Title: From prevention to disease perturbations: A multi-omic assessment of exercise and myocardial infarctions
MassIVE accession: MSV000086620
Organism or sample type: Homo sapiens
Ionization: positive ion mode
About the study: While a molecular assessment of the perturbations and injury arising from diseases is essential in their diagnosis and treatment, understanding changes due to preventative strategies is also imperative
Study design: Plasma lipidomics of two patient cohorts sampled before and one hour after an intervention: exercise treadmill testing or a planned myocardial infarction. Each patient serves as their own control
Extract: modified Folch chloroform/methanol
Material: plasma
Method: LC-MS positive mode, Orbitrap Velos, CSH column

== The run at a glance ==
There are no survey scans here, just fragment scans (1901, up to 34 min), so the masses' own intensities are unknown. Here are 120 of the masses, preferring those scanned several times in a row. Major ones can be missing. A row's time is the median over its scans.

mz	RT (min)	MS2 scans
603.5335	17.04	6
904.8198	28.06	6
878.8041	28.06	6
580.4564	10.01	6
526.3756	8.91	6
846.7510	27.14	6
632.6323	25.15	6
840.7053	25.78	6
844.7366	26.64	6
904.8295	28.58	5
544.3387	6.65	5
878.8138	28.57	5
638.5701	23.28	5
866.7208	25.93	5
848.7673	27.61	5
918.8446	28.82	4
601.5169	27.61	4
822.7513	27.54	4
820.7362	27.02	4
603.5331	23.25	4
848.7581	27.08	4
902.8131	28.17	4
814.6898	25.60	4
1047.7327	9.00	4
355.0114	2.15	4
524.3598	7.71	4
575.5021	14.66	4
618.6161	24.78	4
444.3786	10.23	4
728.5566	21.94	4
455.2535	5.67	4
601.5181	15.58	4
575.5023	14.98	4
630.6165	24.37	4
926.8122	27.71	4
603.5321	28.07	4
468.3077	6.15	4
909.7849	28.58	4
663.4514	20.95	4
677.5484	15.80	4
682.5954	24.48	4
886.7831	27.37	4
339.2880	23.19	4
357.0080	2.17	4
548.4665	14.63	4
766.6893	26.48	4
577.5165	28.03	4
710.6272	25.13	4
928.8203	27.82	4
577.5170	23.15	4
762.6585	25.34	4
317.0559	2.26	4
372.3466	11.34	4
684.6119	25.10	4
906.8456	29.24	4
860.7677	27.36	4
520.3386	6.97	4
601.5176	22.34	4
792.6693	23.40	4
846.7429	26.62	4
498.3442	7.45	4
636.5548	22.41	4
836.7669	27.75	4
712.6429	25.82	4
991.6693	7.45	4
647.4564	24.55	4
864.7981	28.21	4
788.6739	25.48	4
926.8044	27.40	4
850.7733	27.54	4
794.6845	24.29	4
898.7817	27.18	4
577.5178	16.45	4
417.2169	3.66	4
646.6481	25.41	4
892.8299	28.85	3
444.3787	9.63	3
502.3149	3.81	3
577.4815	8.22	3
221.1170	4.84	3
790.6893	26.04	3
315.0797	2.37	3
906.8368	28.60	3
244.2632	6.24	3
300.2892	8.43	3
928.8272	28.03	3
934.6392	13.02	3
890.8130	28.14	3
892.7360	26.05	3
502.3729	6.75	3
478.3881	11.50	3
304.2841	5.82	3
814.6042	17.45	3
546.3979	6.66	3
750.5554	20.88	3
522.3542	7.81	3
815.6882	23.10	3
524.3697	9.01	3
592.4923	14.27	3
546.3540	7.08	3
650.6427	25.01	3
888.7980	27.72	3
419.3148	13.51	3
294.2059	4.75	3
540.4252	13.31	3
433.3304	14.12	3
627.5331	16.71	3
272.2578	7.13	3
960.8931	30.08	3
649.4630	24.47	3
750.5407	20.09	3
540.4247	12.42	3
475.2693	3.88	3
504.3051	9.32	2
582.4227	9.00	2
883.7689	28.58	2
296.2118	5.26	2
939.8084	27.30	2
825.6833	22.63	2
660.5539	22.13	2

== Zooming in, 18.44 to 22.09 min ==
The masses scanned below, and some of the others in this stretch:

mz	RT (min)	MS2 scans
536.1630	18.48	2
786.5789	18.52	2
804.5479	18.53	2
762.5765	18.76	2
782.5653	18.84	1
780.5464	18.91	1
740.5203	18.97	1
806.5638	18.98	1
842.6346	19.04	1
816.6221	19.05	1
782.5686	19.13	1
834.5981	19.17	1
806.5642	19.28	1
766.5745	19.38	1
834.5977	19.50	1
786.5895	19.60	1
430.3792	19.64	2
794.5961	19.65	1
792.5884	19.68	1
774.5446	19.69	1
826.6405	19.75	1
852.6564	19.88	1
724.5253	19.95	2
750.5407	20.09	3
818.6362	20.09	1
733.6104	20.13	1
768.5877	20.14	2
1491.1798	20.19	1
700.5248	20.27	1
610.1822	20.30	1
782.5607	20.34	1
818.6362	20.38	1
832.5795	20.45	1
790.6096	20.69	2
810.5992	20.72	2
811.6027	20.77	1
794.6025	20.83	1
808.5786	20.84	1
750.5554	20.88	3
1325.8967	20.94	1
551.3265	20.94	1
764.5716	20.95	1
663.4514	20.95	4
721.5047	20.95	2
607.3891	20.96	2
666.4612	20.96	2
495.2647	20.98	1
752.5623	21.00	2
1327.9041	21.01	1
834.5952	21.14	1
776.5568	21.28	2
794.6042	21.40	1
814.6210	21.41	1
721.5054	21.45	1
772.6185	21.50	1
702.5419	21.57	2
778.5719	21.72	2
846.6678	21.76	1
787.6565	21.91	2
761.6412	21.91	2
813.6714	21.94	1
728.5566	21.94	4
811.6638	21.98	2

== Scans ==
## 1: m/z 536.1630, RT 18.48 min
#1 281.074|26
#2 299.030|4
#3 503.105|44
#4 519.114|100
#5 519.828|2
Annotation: Likely siloxane background ion. A better scan would help confirm this. (p = 0.93)

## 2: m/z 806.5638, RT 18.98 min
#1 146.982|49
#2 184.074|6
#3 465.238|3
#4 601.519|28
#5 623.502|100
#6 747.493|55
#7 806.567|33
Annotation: Probably PC 36:3, C44H82NO8P, as [M+Na]+. (p = 0.84).
Annotated peaks: 806.567 C44H82NNaO8P+ precursor; 747.493 C41H73NaO8P+ (C3H9N lost); 601.519 C39H69O4+; 146.982 C2H5NaO4P+

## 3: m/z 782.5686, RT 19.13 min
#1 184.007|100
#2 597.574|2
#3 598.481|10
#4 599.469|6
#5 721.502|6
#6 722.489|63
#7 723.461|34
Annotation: Probably PC 36:4, C44H80NO8P, as [M+H]+. A better scan would help confirm this. (p = 0.70).
Annotated peaks: 722.489 C41H71O8P+•

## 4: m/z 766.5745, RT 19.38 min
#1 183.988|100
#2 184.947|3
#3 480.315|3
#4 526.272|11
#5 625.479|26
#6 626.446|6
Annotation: Tentative composition C44H81NO7P+. A better scan would help confirm this.

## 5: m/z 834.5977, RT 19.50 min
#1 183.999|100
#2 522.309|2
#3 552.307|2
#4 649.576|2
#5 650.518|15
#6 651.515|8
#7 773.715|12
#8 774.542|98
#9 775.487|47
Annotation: Tentative composition C48H85NO8P+. A better scan would help confirm this.

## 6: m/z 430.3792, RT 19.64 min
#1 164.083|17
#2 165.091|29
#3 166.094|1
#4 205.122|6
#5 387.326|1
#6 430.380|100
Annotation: Small ions: 165.091 C10H13O2+. Ranked ion formulas (unconfirmed): C25H53NO2P+, score 0.12.

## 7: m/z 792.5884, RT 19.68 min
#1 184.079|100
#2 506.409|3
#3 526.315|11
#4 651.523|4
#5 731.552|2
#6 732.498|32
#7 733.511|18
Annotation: Tentative composition C46H83NO7P+. A better scan would help confirm this. Much of the strong signal is not assigned to this ion.

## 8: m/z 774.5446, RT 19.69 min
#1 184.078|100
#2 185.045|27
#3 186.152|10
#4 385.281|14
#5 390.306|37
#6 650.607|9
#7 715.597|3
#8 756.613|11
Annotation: Tentative composition C45H77NO7P+. A better scan would help confirm this. Much of the strong signal is not assigned to this ion.

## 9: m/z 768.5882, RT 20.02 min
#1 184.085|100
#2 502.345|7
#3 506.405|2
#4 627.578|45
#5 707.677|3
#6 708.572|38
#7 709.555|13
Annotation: A weak lead: PC 36:2, C44H84NO8P, [M+H-H2O]+. A better scan would help confirm this. (p = 0.67).
Annotated peaks: 709.555 C42H78O6P+ (C2H5NO lost)

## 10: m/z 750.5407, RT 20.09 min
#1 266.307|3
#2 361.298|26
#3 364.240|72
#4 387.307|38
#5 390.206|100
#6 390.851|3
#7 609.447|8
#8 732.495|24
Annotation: Tentative composition C43H77NO7P+. A better scan would help confirm this. (p = 0.82).
Annotated peaks: 390.206 C25H28NO3+; 361.298 C23H39NO2+•

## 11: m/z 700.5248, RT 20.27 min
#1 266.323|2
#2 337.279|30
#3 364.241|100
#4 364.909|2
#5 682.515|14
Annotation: Tentative composition C39H75NO7P+.

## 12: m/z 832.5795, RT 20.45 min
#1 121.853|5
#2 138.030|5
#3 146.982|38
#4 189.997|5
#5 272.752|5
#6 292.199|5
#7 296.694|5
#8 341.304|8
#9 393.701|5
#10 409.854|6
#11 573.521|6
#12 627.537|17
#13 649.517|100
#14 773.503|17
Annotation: The ion is C46H84NNaO8P+. (p = 0.91).
Annotated peaks: 573.521 C36H70NaO3+; 341.304 C21H41O3+; 146.982 C2H5NaO4P+

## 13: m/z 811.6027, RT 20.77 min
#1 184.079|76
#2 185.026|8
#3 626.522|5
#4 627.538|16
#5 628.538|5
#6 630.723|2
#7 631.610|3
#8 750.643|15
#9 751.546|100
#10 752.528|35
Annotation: Tentative composition C46H85NO8P+. The selected precursor is its M+1 isotope peak.

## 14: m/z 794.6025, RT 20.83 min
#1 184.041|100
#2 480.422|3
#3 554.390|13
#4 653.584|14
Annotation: Tentative composition C46H85NO7P+. Much of the strong signal is not assigned to this ion.

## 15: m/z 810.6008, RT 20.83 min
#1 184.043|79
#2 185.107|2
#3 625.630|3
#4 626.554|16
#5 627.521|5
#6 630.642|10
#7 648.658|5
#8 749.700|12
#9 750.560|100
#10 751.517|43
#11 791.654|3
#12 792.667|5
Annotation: Tentative composition C46H85NO8P+.

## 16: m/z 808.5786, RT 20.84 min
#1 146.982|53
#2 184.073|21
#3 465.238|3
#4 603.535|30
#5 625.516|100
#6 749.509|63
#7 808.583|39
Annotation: Tentative composition C44H84NNaO8P+. (p = 0.64).
Annotated peaks: 808.583 C44H84NNaO8P+ precursor; 749.509 C41H75NaO8P+ (C3H9N lost); 603.535 C39H71O4+; 146.982 C2H5NaO4P+

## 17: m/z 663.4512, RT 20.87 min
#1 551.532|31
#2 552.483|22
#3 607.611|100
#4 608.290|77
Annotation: The ion is C42H64O4P+. A better scan would help confirm this. Much of the strong signal is not assigned to this ion.

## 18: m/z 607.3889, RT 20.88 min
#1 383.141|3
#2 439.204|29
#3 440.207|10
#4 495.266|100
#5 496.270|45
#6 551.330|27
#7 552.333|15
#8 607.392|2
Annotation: Ion C38H56O4P+, likely [M+H]+ of C38H55O4P; structure open. (p = 0.85).
Chance of each structure for C38H55O4P [M+H]+: CC(C)(C)c1ccc(OP(=O)(Oc2ccc(C(C)(C)C)cc2C(C)(C)C)Oc2ccc(C(C)(C)C)cc2C(C)(C)C)cc1 (in silico): 20%; something else: 80%
Annotated peaks: 607.392 C38H56O4P+ precursor; 551.330 C34H48O4P+ (C4H8 lost); 495.266 C30H40O4P+; 439.204 C26H32O4P+

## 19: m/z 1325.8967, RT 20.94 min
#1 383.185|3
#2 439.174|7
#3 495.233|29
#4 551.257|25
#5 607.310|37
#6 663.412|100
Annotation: Tentative composition C84H127O8P2+. This ion alone may not settle the call. Much of the strong signal is not assigned to this ion.

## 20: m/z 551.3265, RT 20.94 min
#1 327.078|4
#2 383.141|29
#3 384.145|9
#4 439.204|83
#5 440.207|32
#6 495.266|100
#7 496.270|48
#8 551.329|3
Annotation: Ion C34H48O4P+, likely [M+H]+ of C34H47O4P; structure open. A better scan would help confirm this. (p = 0.70).
Chance of each structure for C34H47O4P [M+H]+: bis(2,4-ditert-butylphenyl) phenyl phosphate, CC(C)(C)c1ccc(OP(=O)(Oc2ccccc2)Oc2ccc(C(C)(C)C)cc2C(C)(C)C)c(C(C)(C)C)c1: 17%; something else: 83%
Annotated peaks: 551.329 C34H48O4P+ precursor; 495.266 C30H40O4P+ (C4H8 lost); 439.204 C26H32O4P+; 383.141 C22H24O4P+; 327.078 C18H16O4P+

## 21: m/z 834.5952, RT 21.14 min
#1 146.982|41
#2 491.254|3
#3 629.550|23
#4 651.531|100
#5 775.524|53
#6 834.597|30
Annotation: Tentative composition C46H86NNaO8P+. (p = 0.59).
Annotated peaks: 834.597 C46H86NNaO8P+ precursor; 775.524 C43H77NaO8P+ (C3H9N lost); 146.982 C2H5NaO4P+

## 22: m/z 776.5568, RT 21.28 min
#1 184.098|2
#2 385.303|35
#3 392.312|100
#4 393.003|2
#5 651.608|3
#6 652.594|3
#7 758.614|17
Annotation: Tentative composition C45H79NO7P+. A better scan would help confirm this.

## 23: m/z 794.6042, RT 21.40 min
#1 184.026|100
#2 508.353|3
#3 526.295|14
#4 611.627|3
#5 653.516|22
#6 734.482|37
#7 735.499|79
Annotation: Tentative composition C44H86NNaO7P+. This ion alone may not settle the call.

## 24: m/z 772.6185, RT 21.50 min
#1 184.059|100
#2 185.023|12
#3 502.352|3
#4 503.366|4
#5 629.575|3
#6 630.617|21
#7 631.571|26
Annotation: The ion is C44H87NO7P+. A better scan would help confirm this.

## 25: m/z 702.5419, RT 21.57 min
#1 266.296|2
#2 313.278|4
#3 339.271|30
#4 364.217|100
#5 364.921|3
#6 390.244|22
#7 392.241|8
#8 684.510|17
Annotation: The ion is C39H77NO7P+. (p = 0.96). Class: Glycerophospholipids. A better scan would help confirm this.
Annotated peaks: 684.510 C39H73O7P+•; 364.217 C21H33O3P+•

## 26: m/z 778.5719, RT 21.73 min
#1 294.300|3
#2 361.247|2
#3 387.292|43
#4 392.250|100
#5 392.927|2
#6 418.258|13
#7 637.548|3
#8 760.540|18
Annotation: The ion is C45H81NO7P+. (p = 0.93). Class: Glycerophospholipids. A better scan would help confirm this.
Annotated peaks: 760.540 C45H77O7P+•; 387.292 C28H37N+•

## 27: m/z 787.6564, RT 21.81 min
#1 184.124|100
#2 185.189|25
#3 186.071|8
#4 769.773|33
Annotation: A weak lead: SM 40:2;O2, C45H89N2O6P, [M+H]+. The selected precursor is its M+2 isotope peak. (p = 0.59)

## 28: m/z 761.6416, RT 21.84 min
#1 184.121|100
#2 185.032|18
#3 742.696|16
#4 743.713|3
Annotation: A weak lead: SM 38:1;O2, C43H87N2O6P, [M+H]+. The selected precursor is its M+2 isotope peak. (p = 0.62)

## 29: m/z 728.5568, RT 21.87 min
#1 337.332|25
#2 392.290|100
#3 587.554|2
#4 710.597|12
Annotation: Tentative composition C41H79NO7P+. A better scan would help confirm this.

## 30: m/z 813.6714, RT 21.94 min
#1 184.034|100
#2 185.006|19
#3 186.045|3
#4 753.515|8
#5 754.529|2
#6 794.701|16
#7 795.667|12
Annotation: Tentative composition C47H92N2O6P+. The selected precursor is its M+2 isotope peak.

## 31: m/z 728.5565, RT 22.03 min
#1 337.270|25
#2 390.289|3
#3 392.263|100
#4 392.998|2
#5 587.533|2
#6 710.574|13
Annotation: Tentative composition C41H79NO7P+. A better scan would help confirm this.

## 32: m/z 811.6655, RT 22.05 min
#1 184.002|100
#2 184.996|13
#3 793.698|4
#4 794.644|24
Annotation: Tentative composition C47H92N2O6P+. A better scan would help confirm this.

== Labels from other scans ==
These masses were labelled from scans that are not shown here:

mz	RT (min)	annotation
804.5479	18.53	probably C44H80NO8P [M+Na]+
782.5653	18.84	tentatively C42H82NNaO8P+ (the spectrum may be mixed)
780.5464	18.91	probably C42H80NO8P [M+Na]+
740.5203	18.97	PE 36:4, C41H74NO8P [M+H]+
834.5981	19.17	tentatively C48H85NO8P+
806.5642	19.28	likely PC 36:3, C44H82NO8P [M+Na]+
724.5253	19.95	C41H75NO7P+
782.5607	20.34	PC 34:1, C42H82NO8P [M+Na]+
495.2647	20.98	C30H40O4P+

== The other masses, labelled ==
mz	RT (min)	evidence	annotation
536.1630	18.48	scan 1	probably a siloxane background ion
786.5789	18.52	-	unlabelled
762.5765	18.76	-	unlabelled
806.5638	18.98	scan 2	likely PC 36:3, C44H82NO8P [M+Na]+
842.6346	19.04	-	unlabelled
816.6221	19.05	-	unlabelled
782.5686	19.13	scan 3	likely PC 36:4, C44H80NO8P [M+H]+
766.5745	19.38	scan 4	tentatively C44H81NO7P+
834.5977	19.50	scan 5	tentatively C48H85NO8P+
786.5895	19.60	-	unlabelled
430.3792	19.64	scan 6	unlabelled
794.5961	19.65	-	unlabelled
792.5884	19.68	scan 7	tentatively C46H83NO7P+ (the spectrum may be mixed)
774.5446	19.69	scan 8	tentatively C45H77NO7P+ (the spectrum may be mixed)
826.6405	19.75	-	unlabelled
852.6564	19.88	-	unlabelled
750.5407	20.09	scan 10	tentatively C43H77NO7P+
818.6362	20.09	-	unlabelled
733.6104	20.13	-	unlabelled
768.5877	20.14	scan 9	tentatively PC 36:2, C44H84NO8P [M+H-H2O]+
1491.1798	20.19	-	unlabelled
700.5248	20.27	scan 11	tentatively C39H75NO7P+
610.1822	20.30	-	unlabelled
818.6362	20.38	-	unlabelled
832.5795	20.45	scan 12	C46H84NNaO8P+
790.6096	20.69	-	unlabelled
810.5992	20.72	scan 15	tentatively C46H85NO8P+
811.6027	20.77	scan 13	perhaps an isotope peak of C46H85NO8P+
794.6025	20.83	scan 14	tentatively C46H85NO7P+ (the spectrum may be mixed)
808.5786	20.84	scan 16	tentatively C44H84NNaO8P+
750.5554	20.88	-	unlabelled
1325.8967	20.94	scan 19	tentatively C84H127O8P2+ (the spectrum may be mixed)
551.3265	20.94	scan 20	probably C34H47O4P [M+H]+
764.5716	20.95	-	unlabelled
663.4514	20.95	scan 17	probably C42H64O4P+ (the spectrum may be mixed)
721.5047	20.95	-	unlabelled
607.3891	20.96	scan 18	probably C38H55O4P [M+H]+
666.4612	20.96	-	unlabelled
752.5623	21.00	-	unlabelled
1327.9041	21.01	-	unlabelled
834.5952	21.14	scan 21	tentatively C46H86NNaO8P+
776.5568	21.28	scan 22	tentatively C45H79NO7P+
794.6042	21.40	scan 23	tentatively C44H86NNaO7P+
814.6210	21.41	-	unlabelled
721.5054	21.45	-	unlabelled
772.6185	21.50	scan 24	probably C44H87NO7P+
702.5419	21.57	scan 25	probably C39H77NO7P+
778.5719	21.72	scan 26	probably C45H81NO7P+
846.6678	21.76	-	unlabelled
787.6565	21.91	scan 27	perhaps an isotope peak of C45H90N2O6P+
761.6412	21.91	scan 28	perhaps an isotope peak of C43H88N2O6P+
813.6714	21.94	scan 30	perhaps an isotope peak of C47H92N2O6P+
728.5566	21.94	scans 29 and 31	tentatively C41H79NO7P+
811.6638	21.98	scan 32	tentatively C47H92N2O6P+